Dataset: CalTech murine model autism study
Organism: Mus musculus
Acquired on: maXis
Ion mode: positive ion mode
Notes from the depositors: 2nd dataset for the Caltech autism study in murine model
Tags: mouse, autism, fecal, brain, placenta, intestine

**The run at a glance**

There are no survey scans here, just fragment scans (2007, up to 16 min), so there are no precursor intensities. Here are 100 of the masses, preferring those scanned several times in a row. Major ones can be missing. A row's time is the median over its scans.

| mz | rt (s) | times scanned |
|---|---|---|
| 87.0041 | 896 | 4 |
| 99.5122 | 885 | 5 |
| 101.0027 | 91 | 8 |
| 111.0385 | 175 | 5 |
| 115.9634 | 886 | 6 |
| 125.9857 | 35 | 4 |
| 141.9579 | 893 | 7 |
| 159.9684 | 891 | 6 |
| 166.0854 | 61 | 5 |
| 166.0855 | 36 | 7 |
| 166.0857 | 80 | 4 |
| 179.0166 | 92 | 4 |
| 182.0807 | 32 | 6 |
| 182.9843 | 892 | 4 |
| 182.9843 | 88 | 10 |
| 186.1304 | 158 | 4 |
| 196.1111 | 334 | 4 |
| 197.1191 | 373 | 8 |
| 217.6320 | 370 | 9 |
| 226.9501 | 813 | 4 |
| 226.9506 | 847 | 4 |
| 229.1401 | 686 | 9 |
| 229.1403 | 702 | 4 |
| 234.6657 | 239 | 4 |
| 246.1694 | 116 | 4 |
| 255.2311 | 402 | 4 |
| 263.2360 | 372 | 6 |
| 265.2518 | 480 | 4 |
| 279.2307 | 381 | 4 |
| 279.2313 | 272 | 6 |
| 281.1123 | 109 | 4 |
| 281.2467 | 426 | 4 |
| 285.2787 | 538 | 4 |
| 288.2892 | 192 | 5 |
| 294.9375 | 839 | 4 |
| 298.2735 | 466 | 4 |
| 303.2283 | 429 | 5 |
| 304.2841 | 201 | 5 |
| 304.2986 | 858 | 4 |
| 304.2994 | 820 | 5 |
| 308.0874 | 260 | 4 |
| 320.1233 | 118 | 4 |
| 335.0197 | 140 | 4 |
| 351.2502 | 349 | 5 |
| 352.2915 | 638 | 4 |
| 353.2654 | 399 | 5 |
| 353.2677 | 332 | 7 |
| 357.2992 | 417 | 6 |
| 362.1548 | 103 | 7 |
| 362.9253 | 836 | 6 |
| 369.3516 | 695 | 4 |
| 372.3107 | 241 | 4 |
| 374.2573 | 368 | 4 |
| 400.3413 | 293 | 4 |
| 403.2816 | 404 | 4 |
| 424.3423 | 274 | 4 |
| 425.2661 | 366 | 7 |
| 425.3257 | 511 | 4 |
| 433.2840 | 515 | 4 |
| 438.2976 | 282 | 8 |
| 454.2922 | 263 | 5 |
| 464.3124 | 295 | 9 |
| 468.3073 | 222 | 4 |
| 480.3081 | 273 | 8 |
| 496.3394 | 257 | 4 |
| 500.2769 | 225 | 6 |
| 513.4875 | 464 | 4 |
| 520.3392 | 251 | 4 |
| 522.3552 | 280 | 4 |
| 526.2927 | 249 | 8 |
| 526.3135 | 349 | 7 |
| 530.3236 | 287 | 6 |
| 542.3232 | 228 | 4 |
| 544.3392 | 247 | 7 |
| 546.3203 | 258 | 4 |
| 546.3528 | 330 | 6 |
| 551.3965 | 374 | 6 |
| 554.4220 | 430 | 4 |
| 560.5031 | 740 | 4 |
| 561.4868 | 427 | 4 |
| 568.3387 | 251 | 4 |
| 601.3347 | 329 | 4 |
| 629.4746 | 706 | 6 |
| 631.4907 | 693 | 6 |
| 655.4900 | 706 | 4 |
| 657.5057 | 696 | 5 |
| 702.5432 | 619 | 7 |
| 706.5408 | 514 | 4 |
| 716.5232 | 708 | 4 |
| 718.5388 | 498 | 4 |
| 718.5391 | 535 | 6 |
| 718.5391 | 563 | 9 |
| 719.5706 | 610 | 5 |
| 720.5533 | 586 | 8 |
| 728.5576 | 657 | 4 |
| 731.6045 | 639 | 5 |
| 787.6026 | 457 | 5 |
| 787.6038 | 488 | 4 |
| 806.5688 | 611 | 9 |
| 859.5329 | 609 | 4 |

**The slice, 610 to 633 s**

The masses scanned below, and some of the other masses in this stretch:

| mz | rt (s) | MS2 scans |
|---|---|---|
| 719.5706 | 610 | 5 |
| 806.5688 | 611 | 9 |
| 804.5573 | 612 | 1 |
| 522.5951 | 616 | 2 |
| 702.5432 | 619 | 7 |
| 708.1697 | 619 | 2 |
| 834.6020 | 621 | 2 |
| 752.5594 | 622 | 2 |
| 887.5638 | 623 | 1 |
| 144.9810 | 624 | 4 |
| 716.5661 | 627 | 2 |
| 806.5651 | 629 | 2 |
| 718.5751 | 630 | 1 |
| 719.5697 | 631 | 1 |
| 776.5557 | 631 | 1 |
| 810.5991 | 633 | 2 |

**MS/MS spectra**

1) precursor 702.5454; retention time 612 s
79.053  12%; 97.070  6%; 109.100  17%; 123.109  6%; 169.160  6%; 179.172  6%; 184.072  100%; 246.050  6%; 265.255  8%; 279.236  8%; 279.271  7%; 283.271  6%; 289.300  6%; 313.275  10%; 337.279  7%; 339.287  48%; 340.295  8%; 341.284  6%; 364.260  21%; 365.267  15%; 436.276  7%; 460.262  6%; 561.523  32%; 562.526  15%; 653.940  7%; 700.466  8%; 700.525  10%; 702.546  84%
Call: Ion formula probably C39H77NO7P+. Estimated probability 0.58. Class: Glycerophospholipids.
Fragment ions:
79.053 C6H7+
109.100 C8H13+
184.072 C5H15NO4P+
246.050 C9H13NO5P+
313.275 C19H37O3+
339.287 C21H39O3+
341.284 C24H37O+
365.267 C22H37O4+
561.523 C37H69O3+
702.546 C39H77NO7P+ (precursor)

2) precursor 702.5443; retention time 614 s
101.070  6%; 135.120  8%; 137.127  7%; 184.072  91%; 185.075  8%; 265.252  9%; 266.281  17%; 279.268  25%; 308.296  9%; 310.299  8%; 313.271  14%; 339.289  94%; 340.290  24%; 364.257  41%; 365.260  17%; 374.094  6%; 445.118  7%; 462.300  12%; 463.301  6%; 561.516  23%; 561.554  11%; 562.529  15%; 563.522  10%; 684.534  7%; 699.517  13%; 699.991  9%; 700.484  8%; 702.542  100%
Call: Composition C39H77NO7P+; not identified further. Estimated probability 1.00. Class: Glycerophospholipids.
Fragment ions:
184.072 C5H15NO4P+
265.252 C18H33O+
266.281 C18H36N+
279.268 C19H35O+
308.296 C20H38NO+
313.271 C19H37O3+
339.289 C21H39O3+
462.300 C23H45NO6P+
562.529 C33H73NO3P+
684.534 C39H75NO6P+ loss of H2O
702.542 C39H77NO7P+ (precursor)

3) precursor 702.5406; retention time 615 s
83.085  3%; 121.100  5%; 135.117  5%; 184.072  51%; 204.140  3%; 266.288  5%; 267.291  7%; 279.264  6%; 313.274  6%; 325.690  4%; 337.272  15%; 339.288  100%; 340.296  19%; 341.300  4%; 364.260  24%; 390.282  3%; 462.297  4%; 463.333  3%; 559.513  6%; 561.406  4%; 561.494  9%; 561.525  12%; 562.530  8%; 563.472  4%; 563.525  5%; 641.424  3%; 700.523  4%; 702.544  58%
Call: Composition C39H77NO7P+; not identified further. Estimated probability 1.00. Class: Glycerophospholipids.
Fragment ions:
121.100 C9H13+
135.117 C10H15+
184.072 C5H15NO4P+
313.274 C19H37O3+
337.272 C21H37O3+
339.288 C21H39O3+
561.525 C37H69O3+
562.530 C33H73NO3P+
702.544 C39H77NO7P+ (precursor)

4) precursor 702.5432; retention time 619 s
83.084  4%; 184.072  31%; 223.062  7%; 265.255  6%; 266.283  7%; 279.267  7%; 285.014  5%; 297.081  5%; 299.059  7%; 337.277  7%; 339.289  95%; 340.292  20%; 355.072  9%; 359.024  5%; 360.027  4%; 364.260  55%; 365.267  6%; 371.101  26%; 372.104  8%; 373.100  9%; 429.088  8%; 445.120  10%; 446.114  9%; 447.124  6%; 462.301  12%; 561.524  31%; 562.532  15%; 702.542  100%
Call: Composition C39H77NO7P+; not identified further. Estimated probability 1.00. Class: Glycerophospholipids.
Fragment ions:
83.084 C6H11+
184.072 C5H15NO4P+
266.283 C18H36N+
279.267 C19H35O+
339.289 C21H39O3+
365.267 C22H37O4+
561.524 C37H69O3+
562.532 C33H73NO3P+

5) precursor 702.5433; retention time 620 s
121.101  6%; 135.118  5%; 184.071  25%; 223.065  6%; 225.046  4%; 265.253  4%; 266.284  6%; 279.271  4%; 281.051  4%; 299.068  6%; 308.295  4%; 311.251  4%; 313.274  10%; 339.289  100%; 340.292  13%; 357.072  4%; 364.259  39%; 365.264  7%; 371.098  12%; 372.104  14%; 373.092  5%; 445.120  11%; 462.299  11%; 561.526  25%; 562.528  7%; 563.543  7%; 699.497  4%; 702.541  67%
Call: Composition C39H77NO7P+; not identified further. Estimated probability 1.00. Class: Glycerophospholipids.
Fragment ions:
121.101 C9H13+
184.071 C5H15NO4P+
266.284 C18H36N+
308.295 C20H38NO+
313.274 C19H37O3+
339.289 C21H39O3+
364.259 C18H39NO4P+
462.299 C23H45NO6P+
561.526 C37H69O3+
563.543 C37H71O3+
702.541 C39H77NO7P+ (precursor)

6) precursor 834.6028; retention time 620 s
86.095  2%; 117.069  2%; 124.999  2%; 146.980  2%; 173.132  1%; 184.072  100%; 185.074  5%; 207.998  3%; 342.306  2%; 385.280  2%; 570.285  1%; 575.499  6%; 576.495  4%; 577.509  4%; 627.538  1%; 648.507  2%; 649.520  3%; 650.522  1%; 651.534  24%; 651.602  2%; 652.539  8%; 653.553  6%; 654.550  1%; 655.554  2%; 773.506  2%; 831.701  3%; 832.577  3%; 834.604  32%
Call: [M+H]+ of PC 40:6, C48H84NO8P. Estimated probability 0.93.
Fragment ions:
184.072 C5H15NO4P+
575.499 C37H67O4+
653.553 C43H73O4+
834.604 C48H85NO8P+ (precursor)

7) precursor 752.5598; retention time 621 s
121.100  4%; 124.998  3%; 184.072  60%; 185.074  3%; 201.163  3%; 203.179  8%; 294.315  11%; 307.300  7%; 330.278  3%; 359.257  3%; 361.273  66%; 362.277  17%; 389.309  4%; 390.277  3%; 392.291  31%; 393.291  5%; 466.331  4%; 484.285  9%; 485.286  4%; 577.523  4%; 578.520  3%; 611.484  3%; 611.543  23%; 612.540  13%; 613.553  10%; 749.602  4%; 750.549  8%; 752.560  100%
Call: Composition C43H79NO7P+; not identified further. Estimated probability 1.00. Class: Glycerophospholipids.
Fragment ions:
121.100 C9H13+
184.072 C5H15NO4P+
203.179 C15H23+
294.315 C20H40N+
307.300 C21H39O+
330.278 C22H36NO+
359.257 C23H35O3+
361.273 C23H37O3+
466.331 C23H49NO6P+
484.285 C25H43NO6P+
611.543 C41H71O3+
613.553 C41H73O3+
752.560 C43H79NO7P+ (precursor)

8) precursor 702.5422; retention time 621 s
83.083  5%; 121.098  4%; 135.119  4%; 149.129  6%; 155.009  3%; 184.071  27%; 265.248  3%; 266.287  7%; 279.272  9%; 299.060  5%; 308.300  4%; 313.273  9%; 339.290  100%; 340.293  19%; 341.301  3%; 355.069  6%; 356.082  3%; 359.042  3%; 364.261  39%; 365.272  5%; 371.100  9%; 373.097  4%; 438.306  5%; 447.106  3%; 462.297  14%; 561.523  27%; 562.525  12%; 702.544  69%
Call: Composition C39H77NO7P+; not identified further. Estimated probability 1.00. Class: Glycerophospholipids.
Fragment ions:
313.273 C19H37O3+
339.290 C21H39O3+
462.297 C23H45NO6P+
561.523 C37H69O3+
702.544 C39H77NO7P+ (precursor)

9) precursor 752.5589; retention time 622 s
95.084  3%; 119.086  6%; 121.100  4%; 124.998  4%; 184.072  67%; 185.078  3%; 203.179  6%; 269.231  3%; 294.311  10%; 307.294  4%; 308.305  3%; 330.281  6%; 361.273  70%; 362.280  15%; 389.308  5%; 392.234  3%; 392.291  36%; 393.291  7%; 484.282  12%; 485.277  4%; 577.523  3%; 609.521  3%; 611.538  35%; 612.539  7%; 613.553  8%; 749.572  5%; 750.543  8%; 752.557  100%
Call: Composition C43H79NO7P+; not identified further. Estimated probability 1.00. Class: Glycerophospholipids.
Fragment ions:
95.084 C7H11+
119.086 C9H11+
121.100 C9H13+
184.072 C5H15NO4P+
203.179 C15H23+
361.273 C23H37O3+
362.280 C19H41NO3P+
484.282 C25H43NO6P+
611.538 C41H71O3+
613.553 C41H73O3+
752.557 C43H79NO7P+ (precursor)

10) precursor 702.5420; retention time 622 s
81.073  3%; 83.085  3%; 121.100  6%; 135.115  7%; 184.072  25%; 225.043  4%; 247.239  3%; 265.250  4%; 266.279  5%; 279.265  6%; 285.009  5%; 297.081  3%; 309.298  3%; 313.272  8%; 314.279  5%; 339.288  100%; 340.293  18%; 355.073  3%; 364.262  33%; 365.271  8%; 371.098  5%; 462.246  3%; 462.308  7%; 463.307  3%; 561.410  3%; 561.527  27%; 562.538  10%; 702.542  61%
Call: Composition C39H77NO7P+; not identified further. Estimated probability 1.00. Class: Glycerophospholipids.
Fragment ions:
121.100 C9H13+
184.072 C5H15NO4P+
265.250 C18H33O+
313.272 C19H37O3+
339.288 C21H39O3+
561.527 C37H69O3+
702.542 C39H77NO7P+ (precursor)

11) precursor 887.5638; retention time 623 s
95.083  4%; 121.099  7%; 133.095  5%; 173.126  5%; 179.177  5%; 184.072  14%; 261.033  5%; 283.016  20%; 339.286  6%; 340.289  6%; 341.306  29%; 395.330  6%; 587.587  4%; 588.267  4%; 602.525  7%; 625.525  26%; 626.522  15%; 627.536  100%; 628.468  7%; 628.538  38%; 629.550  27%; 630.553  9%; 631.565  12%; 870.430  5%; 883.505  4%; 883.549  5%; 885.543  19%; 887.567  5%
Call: Likely the lipid PI 38:4 (C47H83O13P, [M+H]+). Estimated probability 0.75.
Fragment ions:
283.016 C15H8O4P+
341.306 C21H41O3+
627.536 C41H71O4+
629.550 C41H73O4+
631.565 C41H75O4+
887.567 C47H84O13P+ (precursor)

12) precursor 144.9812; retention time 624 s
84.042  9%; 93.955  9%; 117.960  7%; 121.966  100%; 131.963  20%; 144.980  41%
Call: Likely inorganic or metal-containing ion. Estimated probability 0.80.

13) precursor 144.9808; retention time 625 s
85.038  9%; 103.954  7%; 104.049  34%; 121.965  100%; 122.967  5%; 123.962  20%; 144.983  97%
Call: Likely inorganic or metal-containing ion. A better scan would help confirm this. Estimated probability 0.58.

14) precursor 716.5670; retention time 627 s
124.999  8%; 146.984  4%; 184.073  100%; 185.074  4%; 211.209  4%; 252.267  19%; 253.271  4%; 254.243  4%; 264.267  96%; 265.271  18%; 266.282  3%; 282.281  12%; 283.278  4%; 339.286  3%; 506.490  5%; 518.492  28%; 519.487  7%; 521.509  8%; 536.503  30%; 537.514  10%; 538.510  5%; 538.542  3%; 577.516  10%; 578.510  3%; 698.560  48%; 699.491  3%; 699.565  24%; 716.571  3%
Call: Neutral losses: H2O to 698.560, C6H12O6 to 536.503.

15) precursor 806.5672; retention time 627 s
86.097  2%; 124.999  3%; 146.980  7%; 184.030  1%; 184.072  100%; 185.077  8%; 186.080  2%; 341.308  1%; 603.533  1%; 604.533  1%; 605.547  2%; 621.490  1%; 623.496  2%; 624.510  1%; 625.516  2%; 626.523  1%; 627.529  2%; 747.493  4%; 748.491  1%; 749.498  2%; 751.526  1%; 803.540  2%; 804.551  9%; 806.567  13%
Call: Ion C46H81NO8P+, likely [M+H]+ of C46H80NO8P; structure open. Estimated probability 0.92. Class: Glycerophospholipids.
Fragment ions:
184.072 C5H15NO4P+
806.567 C46H81NO8P+ (precursor)

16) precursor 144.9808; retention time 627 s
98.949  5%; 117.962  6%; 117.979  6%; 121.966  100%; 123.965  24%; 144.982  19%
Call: Ion formula probably C2H7ClO3P+. Some main peaks are unassigned, so the spectrum may be mixed.

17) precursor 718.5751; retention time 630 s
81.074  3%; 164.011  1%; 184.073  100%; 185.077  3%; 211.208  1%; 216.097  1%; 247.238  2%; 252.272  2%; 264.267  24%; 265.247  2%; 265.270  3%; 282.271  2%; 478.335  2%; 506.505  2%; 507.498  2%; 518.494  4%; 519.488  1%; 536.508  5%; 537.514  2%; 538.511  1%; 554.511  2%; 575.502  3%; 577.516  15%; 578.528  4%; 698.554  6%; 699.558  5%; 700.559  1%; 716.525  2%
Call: Level 3: PC O-32:1 | C40H80NO7P | [M+H]+.
Fragment ions:
184.073 C5H15NO4P+
264.267 C18H34N+
577.516 C37H69O4+

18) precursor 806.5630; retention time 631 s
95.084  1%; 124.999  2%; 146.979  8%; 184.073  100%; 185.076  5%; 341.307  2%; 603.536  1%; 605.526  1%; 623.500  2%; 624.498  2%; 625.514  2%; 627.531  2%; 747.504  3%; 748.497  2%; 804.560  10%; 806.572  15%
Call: Ion C46H81NO8P+, likely [M+H]+ of C46H80NO8P; structure open. Estimated probability 0.92. Class: Glycerophospholipids.
Fragment ions:
184.073 C5H15NO4P+
806.572 C46H81NO8P+ (precursor)

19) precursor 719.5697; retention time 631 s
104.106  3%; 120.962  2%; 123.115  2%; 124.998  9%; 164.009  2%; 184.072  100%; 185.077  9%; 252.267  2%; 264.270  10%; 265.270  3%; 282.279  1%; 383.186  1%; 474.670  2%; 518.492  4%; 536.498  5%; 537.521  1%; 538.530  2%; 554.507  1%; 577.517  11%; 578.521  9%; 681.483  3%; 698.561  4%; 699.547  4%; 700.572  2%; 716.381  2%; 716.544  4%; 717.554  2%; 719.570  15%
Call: Ion C39H80N2O7P+, likely [M+H]+ of C39H79N2O7P; structure open. Estimated probability 0.83.
Fragment ions:
184.072 C5H15NO4P+
264.270 C18H34N+
719.570 C39H80N2O7P+ (precursor)

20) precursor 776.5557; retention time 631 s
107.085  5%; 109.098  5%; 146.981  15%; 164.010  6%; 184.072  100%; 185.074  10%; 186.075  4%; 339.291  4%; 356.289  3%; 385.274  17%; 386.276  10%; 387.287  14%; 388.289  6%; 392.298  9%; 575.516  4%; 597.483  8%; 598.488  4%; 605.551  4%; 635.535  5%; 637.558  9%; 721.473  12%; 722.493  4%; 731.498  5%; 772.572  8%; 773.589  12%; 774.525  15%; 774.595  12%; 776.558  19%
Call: Ion formula probably C45H79NO7P+. Estimated probability 0.83. Class: Glycerophospholipids.
Fragment ions:
107.085 C8H11+
164.010 C4H7NO4P+
184.072 C5H15NO4P+
385.274 C25H37O3+
387.287 C25H39O3+
637.558 C43H73O3+
731.498 C43H72O7P+ loss of C2H7N
776.558 C45H79NO7P+ (precursor)

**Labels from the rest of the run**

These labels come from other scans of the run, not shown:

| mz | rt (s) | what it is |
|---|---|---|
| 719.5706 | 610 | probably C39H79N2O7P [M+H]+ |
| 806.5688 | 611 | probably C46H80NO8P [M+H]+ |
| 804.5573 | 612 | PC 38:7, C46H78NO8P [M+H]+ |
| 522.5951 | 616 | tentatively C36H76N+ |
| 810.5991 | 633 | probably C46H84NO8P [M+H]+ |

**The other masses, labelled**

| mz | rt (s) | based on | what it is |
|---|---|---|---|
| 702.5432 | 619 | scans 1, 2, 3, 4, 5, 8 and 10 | tentatively C39H77NO7P+ |
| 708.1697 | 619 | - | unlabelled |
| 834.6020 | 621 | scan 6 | PC 40:6, C48H84NO8P [M+H]+ |
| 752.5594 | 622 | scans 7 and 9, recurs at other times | C43H79NO7P+ (perhaps background, or a peak's tail) |
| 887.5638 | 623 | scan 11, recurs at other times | likely PI 38:4, C47H83O13P [M+H]+ (perhaps background, or a peak's tail) |
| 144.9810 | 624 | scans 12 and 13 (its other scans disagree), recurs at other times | probably an inorganic or metal-containing ion (perhaps background, or a peak's tail) |
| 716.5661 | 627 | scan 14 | unlabelled |
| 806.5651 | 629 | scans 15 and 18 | probably C46H80NO8P [M+H]+ |
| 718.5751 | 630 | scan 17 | PC O-32:1, C40H80NO7P [M+H]+ |
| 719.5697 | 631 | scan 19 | probably C39H79N2O7P [M+H]+ |
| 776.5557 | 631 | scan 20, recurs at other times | tentatively C45H79NO7P+ (perhaps background, or a peak's tail) |